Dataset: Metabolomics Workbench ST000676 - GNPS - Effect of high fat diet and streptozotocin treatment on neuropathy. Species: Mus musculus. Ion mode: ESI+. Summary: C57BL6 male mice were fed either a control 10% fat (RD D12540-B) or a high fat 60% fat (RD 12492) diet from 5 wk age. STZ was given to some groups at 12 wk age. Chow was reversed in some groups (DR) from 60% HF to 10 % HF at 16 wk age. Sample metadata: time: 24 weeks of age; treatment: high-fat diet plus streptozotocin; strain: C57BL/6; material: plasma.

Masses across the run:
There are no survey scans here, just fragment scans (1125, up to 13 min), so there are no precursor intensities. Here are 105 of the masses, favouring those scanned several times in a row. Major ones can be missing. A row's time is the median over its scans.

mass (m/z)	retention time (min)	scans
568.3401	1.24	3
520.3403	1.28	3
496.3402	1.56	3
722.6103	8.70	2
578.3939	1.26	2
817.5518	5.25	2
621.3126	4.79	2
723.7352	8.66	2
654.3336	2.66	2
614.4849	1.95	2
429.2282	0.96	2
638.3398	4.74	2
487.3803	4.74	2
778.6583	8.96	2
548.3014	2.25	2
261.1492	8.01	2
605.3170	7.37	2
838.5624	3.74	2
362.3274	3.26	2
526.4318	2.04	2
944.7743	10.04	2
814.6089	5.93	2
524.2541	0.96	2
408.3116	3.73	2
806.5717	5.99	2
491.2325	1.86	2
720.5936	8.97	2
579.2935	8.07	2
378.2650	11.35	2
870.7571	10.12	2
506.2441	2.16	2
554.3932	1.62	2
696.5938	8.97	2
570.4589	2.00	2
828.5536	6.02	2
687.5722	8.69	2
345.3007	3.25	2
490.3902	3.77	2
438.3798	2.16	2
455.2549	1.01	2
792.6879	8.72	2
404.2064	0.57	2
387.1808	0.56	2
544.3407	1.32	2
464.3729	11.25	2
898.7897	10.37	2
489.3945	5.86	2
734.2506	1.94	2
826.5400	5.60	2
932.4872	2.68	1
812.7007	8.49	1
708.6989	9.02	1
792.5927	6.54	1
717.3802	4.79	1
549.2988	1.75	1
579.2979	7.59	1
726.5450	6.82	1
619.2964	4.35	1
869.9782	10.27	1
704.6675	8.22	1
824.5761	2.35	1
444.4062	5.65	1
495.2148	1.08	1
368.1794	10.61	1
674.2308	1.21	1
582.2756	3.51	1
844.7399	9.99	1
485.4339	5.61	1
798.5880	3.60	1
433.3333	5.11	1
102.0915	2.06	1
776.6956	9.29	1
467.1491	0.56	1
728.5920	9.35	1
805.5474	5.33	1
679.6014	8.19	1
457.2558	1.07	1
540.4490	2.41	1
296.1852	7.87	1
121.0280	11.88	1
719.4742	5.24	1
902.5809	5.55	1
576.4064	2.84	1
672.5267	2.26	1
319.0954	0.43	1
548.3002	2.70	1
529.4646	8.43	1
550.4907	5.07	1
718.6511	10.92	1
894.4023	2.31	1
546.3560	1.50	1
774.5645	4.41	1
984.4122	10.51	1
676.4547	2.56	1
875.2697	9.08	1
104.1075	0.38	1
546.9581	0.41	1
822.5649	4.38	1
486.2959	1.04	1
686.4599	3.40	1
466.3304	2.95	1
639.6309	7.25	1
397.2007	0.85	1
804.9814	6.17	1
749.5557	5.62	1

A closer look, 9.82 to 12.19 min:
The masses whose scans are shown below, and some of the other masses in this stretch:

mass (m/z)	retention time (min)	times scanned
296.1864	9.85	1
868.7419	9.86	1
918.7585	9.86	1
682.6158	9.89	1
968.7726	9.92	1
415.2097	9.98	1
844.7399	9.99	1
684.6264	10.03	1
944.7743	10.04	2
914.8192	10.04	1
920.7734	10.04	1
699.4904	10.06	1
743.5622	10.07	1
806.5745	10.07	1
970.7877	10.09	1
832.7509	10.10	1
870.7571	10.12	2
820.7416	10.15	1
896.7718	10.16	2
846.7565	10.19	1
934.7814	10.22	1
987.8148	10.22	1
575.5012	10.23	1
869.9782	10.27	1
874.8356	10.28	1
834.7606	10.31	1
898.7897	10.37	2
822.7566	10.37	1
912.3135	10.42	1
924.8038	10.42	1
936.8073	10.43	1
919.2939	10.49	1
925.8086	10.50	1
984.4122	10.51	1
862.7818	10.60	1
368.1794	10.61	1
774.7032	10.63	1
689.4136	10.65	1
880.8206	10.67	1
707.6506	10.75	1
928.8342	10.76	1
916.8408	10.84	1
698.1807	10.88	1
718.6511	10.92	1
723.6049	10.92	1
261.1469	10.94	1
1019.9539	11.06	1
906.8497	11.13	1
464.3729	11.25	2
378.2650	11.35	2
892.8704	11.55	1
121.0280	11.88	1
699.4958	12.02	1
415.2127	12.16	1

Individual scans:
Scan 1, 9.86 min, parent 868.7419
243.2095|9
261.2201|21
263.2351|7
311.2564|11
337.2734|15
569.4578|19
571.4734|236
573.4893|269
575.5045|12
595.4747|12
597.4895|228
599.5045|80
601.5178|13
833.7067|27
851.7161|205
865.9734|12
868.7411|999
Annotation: triacylglycerol; TG 52:6; C55H94O6; [M+NH4]+.
Fragment ions:
868.7411 C55H98NO6+ precursor
851.7161 C55H95O6+ (NH3 lost)
833.7067 C55H93O5+ (H2O + NH3 lost)
601.5178 C39H69O4+
599.5045 C39H67O4+
597.4895 C39H65O4+
595.4747 C39H63O4+
575.5045 C37H67O4+
573.4893 C37H65O4+
571.4734 C37H63O4+
569.4578 C37H61O4+
337.2734 C21H37O3+
311.2564 C19H35O3+
261.2201 C18H29O+

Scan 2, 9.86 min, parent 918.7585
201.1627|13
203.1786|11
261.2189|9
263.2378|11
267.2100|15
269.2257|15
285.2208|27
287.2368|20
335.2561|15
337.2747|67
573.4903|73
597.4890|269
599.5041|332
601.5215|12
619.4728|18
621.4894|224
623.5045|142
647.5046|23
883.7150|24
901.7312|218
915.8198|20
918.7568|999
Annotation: Ion formula C59H100NO6+; adduct and structure open. Confidence 1.00. Class: Glycerolipids.
Fragment ions:
918.7568 C59H100NO6+ precursor
901.7312 C59H97O6+ (NH3 lost)
883.7150 C59H95O5+ (H2O + NH3 lost)
647.5046 C43H67O4+
623.5045 C41H67O4+
621.4894 C41H65O4+
619.4728 C41H63O4+
599.5041 C39H67O4+
597.4890 C39H65O4+
337.2747 C21H37O3+
335.2561 C21H35O3+
287.2368 C20H31O+
285.2208 C20H29O+
269.2257 C20H29+
267.2100 C20H27+
201.1627 C15H21+

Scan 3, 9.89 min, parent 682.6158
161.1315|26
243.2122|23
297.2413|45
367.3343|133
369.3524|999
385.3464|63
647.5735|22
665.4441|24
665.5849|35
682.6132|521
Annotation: Lipid CE 18:2;O (C45H76O3, [M+NH4]+); chains and positions are not fixed. Confidence 0.94.
Fragment ions:
682.6132 C45H80NO3+ precursor
385.3464 C27H45O+
369.3524 C27H45+
367.3343 C27H43+
297.2413 C18H33O3+

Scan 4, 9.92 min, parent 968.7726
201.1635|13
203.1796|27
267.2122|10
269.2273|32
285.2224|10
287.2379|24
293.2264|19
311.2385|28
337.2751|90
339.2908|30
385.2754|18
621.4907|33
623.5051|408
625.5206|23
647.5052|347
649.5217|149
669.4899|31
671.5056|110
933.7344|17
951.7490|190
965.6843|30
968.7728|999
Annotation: Ion formula C63H102NO6+; adduct and structure open. Confidence 1.00. Class: Glycerolipids.
Fragment ions:
968.7728 C63H102NO6+ precursor
951.7490 C63H99O6+ (NH3 lost)
933.7344 C63H97O5+ (H2O + NH3 lost)
671.5056 C45H67O4+
669.4899 C45H65O4+
647.5052 C43H67O4+
625.5206 C41H69O4+
623.5051 C41H67O4+
385.2754 C25H37O3+
339.2908 C21H39O3+
337.2751 C21H37O3+
311.2385 C22H31O+
293.2264 C22H29+
287.2379 C20H31O+
269.2273 C20H29+
203.1796 C15H23+

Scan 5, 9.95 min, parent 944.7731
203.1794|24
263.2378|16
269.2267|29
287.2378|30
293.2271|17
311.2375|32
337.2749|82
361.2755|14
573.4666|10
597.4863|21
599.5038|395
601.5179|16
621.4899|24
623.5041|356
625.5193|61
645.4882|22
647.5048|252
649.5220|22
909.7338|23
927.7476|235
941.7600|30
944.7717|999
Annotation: triacylglycerol; TG 58:10; C61H98O6; [M+NH4]+.
Fragment ions:
944.7717 C61H102NO6+ precursor
927.7476 C61H99O6+ (NH3 lost)
909.7338 C61H97O5+ (H2O + NH3 lost)
649.5220 C43H69O4+
647.5048 C43H67O4+
645.4882 C43H65O4+
625.5193 C41H69O4+
623.5041 C41H67O4+
621.4899 C41H65O4+
599.5038 C39H67O4+
597.4863 C39H65O4+
337.2749 C21H37O3+
311.2375 C22H31O+
293.2271 C22H29+
287.2378 C20H31O+
269.2267 C20H29+
203.1794 C15H23+

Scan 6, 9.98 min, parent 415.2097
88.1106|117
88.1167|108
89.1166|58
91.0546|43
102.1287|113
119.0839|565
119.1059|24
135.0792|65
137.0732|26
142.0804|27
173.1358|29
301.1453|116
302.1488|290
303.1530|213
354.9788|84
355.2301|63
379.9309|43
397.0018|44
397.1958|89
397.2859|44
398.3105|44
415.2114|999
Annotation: Fragments with one fitting formula: 102.1287 C6H16N+, 91.0546 C7H7+.

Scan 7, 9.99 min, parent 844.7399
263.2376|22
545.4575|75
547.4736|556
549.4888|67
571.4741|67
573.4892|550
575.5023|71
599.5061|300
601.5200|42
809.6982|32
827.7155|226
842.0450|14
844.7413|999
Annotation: [M+NH4]+ of TG 50:4, C53H94O6 (rule-based lipid annotation).
Fragment ions:
844.7413 C53H98NO6+ precursor
827.7155 C53H95O6+ (NH3 lost)
809.6982 C53H93O5+ (H2O + NH3 lost)
601.5200 C39H69O4+
599.5061 C39H67O4+
575.5023 C37H67O4+
573.4892 C37H65O4+
571.4741 C37H63O4+
549.4888 C35H65O4+
547.4736 C35H63O4+
545.4575 C35H61O4+

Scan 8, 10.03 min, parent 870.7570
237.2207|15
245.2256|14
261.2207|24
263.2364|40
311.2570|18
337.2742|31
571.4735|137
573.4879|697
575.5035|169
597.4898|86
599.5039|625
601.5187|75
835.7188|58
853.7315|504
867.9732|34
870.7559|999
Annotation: Lipid: TG 52:5 (C55H96O6, [M+NH4]+).
Fragment ions:
870.7559 C55H100NO6+ precursor
853.7315 C55H97O6+ (NH3 lost)
835.7188 C55H95O5+ (H2O + NH3 lost)
601.5187 C39H69O4+
599.5039 C39H67O4+
597.4898 C39H65O4+
575.5035 C37H67O4+
573.4879 C37H65O4+
571.4735 C37H63O4+
337.2742 C21H37O3+
263.2364 C18H31O+

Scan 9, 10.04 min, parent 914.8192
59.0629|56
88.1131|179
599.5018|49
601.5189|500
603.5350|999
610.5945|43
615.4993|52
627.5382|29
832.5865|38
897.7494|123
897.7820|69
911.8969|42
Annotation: Ion formula C58H108NO6+; adduct and structure open. Confidence 0.99. Class: Glycerolipids.
Fragment ions:
615.4993 C39H67O5+
610.5945 C42H76NO+
603.5350 C39H71O4+
601.5189 C39H69O4+
599.5018 C39H67O4+

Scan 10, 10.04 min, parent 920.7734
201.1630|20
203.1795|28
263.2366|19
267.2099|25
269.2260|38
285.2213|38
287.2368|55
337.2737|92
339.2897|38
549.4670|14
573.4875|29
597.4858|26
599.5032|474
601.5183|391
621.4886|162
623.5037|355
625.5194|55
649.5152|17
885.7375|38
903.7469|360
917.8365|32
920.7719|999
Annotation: [M+NH4]+ of TG 56:8, C59H98O6 (rule-based lipid annotation). Only the total of carbons and double bonds is known.
Fragment ions:
920.7719 C59H102NO6+ precursor
903.7469 C59H99O6+ (NH3 lost)
885.7375 C59H97O5+ (H2O + NH3 lost)
625.5194 C41H69O4+
623.5037 C41H67O4+
621.4886 C41H65O4+
601.5183 C39H69O4+
599.5032 C39H67O4+
597.4858 C39H65O4+
573.4875 C37H65O4+
339.2897 C21H39O3+
337.2737 C21H37O3+
287.2368 C20H31O+
285.2213 C20H29O+
269.2260 C20H29+
267.2099 C20H27+
203.1795 C15H23+
201.1630 C15H21+

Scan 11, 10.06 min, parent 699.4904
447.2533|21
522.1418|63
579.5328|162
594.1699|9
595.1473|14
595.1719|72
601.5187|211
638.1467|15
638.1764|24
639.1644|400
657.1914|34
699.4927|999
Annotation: Tentative composition C37H73NaO8P+.

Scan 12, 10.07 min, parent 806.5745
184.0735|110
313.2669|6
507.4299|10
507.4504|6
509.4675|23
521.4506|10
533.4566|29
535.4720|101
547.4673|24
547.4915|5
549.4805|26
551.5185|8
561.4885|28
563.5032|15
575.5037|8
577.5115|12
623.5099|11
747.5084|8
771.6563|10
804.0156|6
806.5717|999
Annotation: phosphatidylcholine; PC 38:6; C46H80NO8P; [M+H]+.
Fragment ions:
806.5717 C46H81NO8P+ precursor
575.5037 C37H67O4+
563.5032 C36H67O4+
561.4885 C36H65O4+
551.5185 C39H67O+
535.4720 C34H63O4+
533.4566 C34H61O4+
507.4504 C29H64O4P+
184.0735 C5H15NO4P+

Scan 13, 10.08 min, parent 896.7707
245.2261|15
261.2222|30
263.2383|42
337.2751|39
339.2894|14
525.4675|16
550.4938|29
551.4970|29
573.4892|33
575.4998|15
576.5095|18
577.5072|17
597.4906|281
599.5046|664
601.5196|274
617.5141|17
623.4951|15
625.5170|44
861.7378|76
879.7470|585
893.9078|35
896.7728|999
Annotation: Lipid: TG 54:6 (C57H98O6, [M+NH4]+).
Fragment ions:
896.7728 C57H102NO6+ precursor
879.7470 C57H99O6+ (NH3 lost)
861.7378 C57H97O5+ (H2O + NH3 lost)
625.5170 C41H69O4+
601.5196 C39H69O4+
599.5046 C39H67O4+
597.4906 C39H65O4+
573.4892 C37H65O4+
337.2751 C21H37O3+
263.2383 C18H31O+
261.2222 C18H29O+

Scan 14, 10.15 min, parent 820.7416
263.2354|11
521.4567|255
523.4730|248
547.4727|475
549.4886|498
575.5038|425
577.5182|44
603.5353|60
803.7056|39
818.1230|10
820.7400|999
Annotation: Level 3: TG 48:2 | C51H94O6 | [M+NH4]+.
Fragment ions:
820.7400 C51H98NO6+ precursor
603.5353 C39H71O4+
577.5182 C37H69O4+
575.5038 C37H67O4+
549.4886 C35H65O4+
547.4727 C35H63O4+
523.4730 C33H63O4+
521.4567 C33H61O4+

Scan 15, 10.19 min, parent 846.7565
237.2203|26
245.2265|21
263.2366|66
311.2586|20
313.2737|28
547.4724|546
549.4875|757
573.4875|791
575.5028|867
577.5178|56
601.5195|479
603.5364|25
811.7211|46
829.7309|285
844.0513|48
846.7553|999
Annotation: triacylglycerol; TG 50:3; C53H96O6; [M+NH4]+.
Fragment ions:
846.7553 C53H100NO6+ precursor
829.7309 C53H97O6+ (NH3 lost)
811.7211 C53H95O5+ (H2O + NH3 lost)
601.5195 C39H69O4+
577.5178 C37H69O4+
575.5028 C37H67O4+
573.4875 C37H65O4+
549.4875 C35H65O4+
547.4724 C35H63O4+
263.2366 C18H31O+

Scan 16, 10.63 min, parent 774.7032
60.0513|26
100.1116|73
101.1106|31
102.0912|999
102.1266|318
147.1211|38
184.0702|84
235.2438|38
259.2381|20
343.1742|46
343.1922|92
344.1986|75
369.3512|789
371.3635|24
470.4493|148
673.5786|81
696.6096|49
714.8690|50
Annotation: Fragments with one fitting formula: 102.1266 C6H16N+, 100.1116 C6H14N+.

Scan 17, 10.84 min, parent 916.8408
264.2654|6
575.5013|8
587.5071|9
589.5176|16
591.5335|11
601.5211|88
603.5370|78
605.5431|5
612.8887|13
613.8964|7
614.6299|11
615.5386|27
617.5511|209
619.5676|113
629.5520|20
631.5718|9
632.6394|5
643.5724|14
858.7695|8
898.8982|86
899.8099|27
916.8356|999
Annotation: Tentative composition C58H110NO6+.
Fragment ions:
916.8356 C58H110NO6+ precursor
899.8099 C58H107O6+ (NH3 lost)
629.5520 C41H73O4+
619.5676 C40H75O4+
617.5511 C40H73O4+
615.5386 C40H71O4+
603.5370 C39H71O4+
601.5211 C39H69O4+
591.5335 C38H71O4+
589.5176 C38H69O4+
587.5071 C38H67O4+

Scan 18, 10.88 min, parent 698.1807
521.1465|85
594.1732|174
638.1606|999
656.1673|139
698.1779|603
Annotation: Losses from the precursor: C2H2O to 656.1673, C2H4O2 to 638.1606.

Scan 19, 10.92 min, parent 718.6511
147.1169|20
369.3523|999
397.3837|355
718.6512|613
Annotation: Fragments are those of a cholesteryl ester. Mass fits CE 22:4, C49H80O2, as [M+NH4]+.
Fragment ions:
718.6512 C49H84NO2+ precursor
397.3837 C29H49+
369.3523 C27H45+

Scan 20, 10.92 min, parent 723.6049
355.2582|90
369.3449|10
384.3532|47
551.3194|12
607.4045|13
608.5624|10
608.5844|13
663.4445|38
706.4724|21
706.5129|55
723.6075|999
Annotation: Comes out with scan 19, and together they fit one molecule, C49H80O2, as [M+NH4]+ there and [M+Na]+ here. So this ion is probably C49H80NaO2+.

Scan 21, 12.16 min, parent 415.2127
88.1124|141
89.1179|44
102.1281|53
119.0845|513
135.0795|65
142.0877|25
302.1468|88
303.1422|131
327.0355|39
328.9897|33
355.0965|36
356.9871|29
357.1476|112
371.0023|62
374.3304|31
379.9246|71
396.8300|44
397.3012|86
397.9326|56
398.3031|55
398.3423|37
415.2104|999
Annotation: Fragments with one fitting formula: 102.1281 C6H16N+, 88.1124 C5H14N+.

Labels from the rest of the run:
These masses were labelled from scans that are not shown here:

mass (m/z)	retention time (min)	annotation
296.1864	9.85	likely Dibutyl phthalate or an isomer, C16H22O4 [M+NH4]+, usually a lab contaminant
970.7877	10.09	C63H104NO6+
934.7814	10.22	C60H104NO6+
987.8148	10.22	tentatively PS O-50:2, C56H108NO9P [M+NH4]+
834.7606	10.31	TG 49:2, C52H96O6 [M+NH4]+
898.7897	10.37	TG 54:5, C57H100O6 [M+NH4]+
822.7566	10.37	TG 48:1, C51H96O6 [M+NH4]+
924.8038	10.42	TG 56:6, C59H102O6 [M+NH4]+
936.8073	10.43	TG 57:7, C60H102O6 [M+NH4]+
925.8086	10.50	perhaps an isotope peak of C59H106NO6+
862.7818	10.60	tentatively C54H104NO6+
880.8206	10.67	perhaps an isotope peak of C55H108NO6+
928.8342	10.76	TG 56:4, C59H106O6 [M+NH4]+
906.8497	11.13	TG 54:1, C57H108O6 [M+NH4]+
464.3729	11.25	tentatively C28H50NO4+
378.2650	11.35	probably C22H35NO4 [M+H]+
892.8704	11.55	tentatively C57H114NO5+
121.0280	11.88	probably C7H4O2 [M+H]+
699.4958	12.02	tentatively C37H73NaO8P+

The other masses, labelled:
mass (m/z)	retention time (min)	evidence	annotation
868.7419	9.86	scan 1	TG 52:6, C55H94O6 [M+NH4]+
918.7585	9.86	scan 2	C59H100NO6+
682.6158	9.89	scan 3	CE 18:2;O, C45H76O3 [M+NH4]+
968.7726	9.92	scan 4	C63H102NO6+
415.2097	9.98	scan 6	unassigned
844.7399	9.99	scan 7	TG 50:4, C53H94O6 [M+NH4]+
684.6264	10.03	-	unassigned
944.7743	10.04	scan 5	TG 58:10, C61H98O6 [M+NH4]+
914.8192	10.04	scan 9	C58H108NO6+
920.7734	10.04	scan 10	TG 56:8, C59H98O6 [M+NH4]+
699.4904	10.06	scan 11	tentatively C37H73NaO8P+
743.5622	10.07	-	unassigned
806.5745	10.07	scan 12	PC 38:6, C46H80NO8P [M+H]+
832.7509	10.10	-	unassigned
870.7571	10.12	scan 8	TG 52:5, C55H96O6 [M+NH4]+
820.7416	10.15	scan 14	TG 48:2, C51H94O6 [M+NH4]+
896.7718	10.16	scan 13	TG 54:6, C57H98O6 [M+NH4]+
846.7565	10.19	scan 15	TG 50:3, C53H96O6 [M+NH4]+
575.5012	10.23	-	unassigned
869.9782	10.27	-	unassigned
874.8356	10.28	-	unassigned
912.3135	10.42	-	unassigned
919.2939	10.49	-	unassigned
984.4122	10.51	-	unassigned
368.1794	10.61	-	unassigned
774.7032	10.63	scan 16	unassigned
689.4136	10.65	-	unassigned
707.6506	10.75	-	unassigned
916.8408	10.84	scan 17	tentatively C58H110NO6+
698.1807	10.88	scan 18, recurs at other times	unassigned (perhaps background, or a peak's tail)
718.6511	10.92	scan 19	CE 22:4, C49H80O2 [M+NH4]+
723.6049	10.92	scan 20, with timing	probably [M+Na]+ of the molecule that gives 718.6511 (CE 22:4)
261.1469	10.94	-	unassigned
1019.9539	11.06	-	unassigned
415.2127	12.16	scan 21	unassigned

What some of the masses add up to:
- At 10.92 min, 2 masses probably come from one molecule, CE 22:4 (C49H80O2): 718.6511 [M+NH4]+ and 723.6049 [M+Na]+.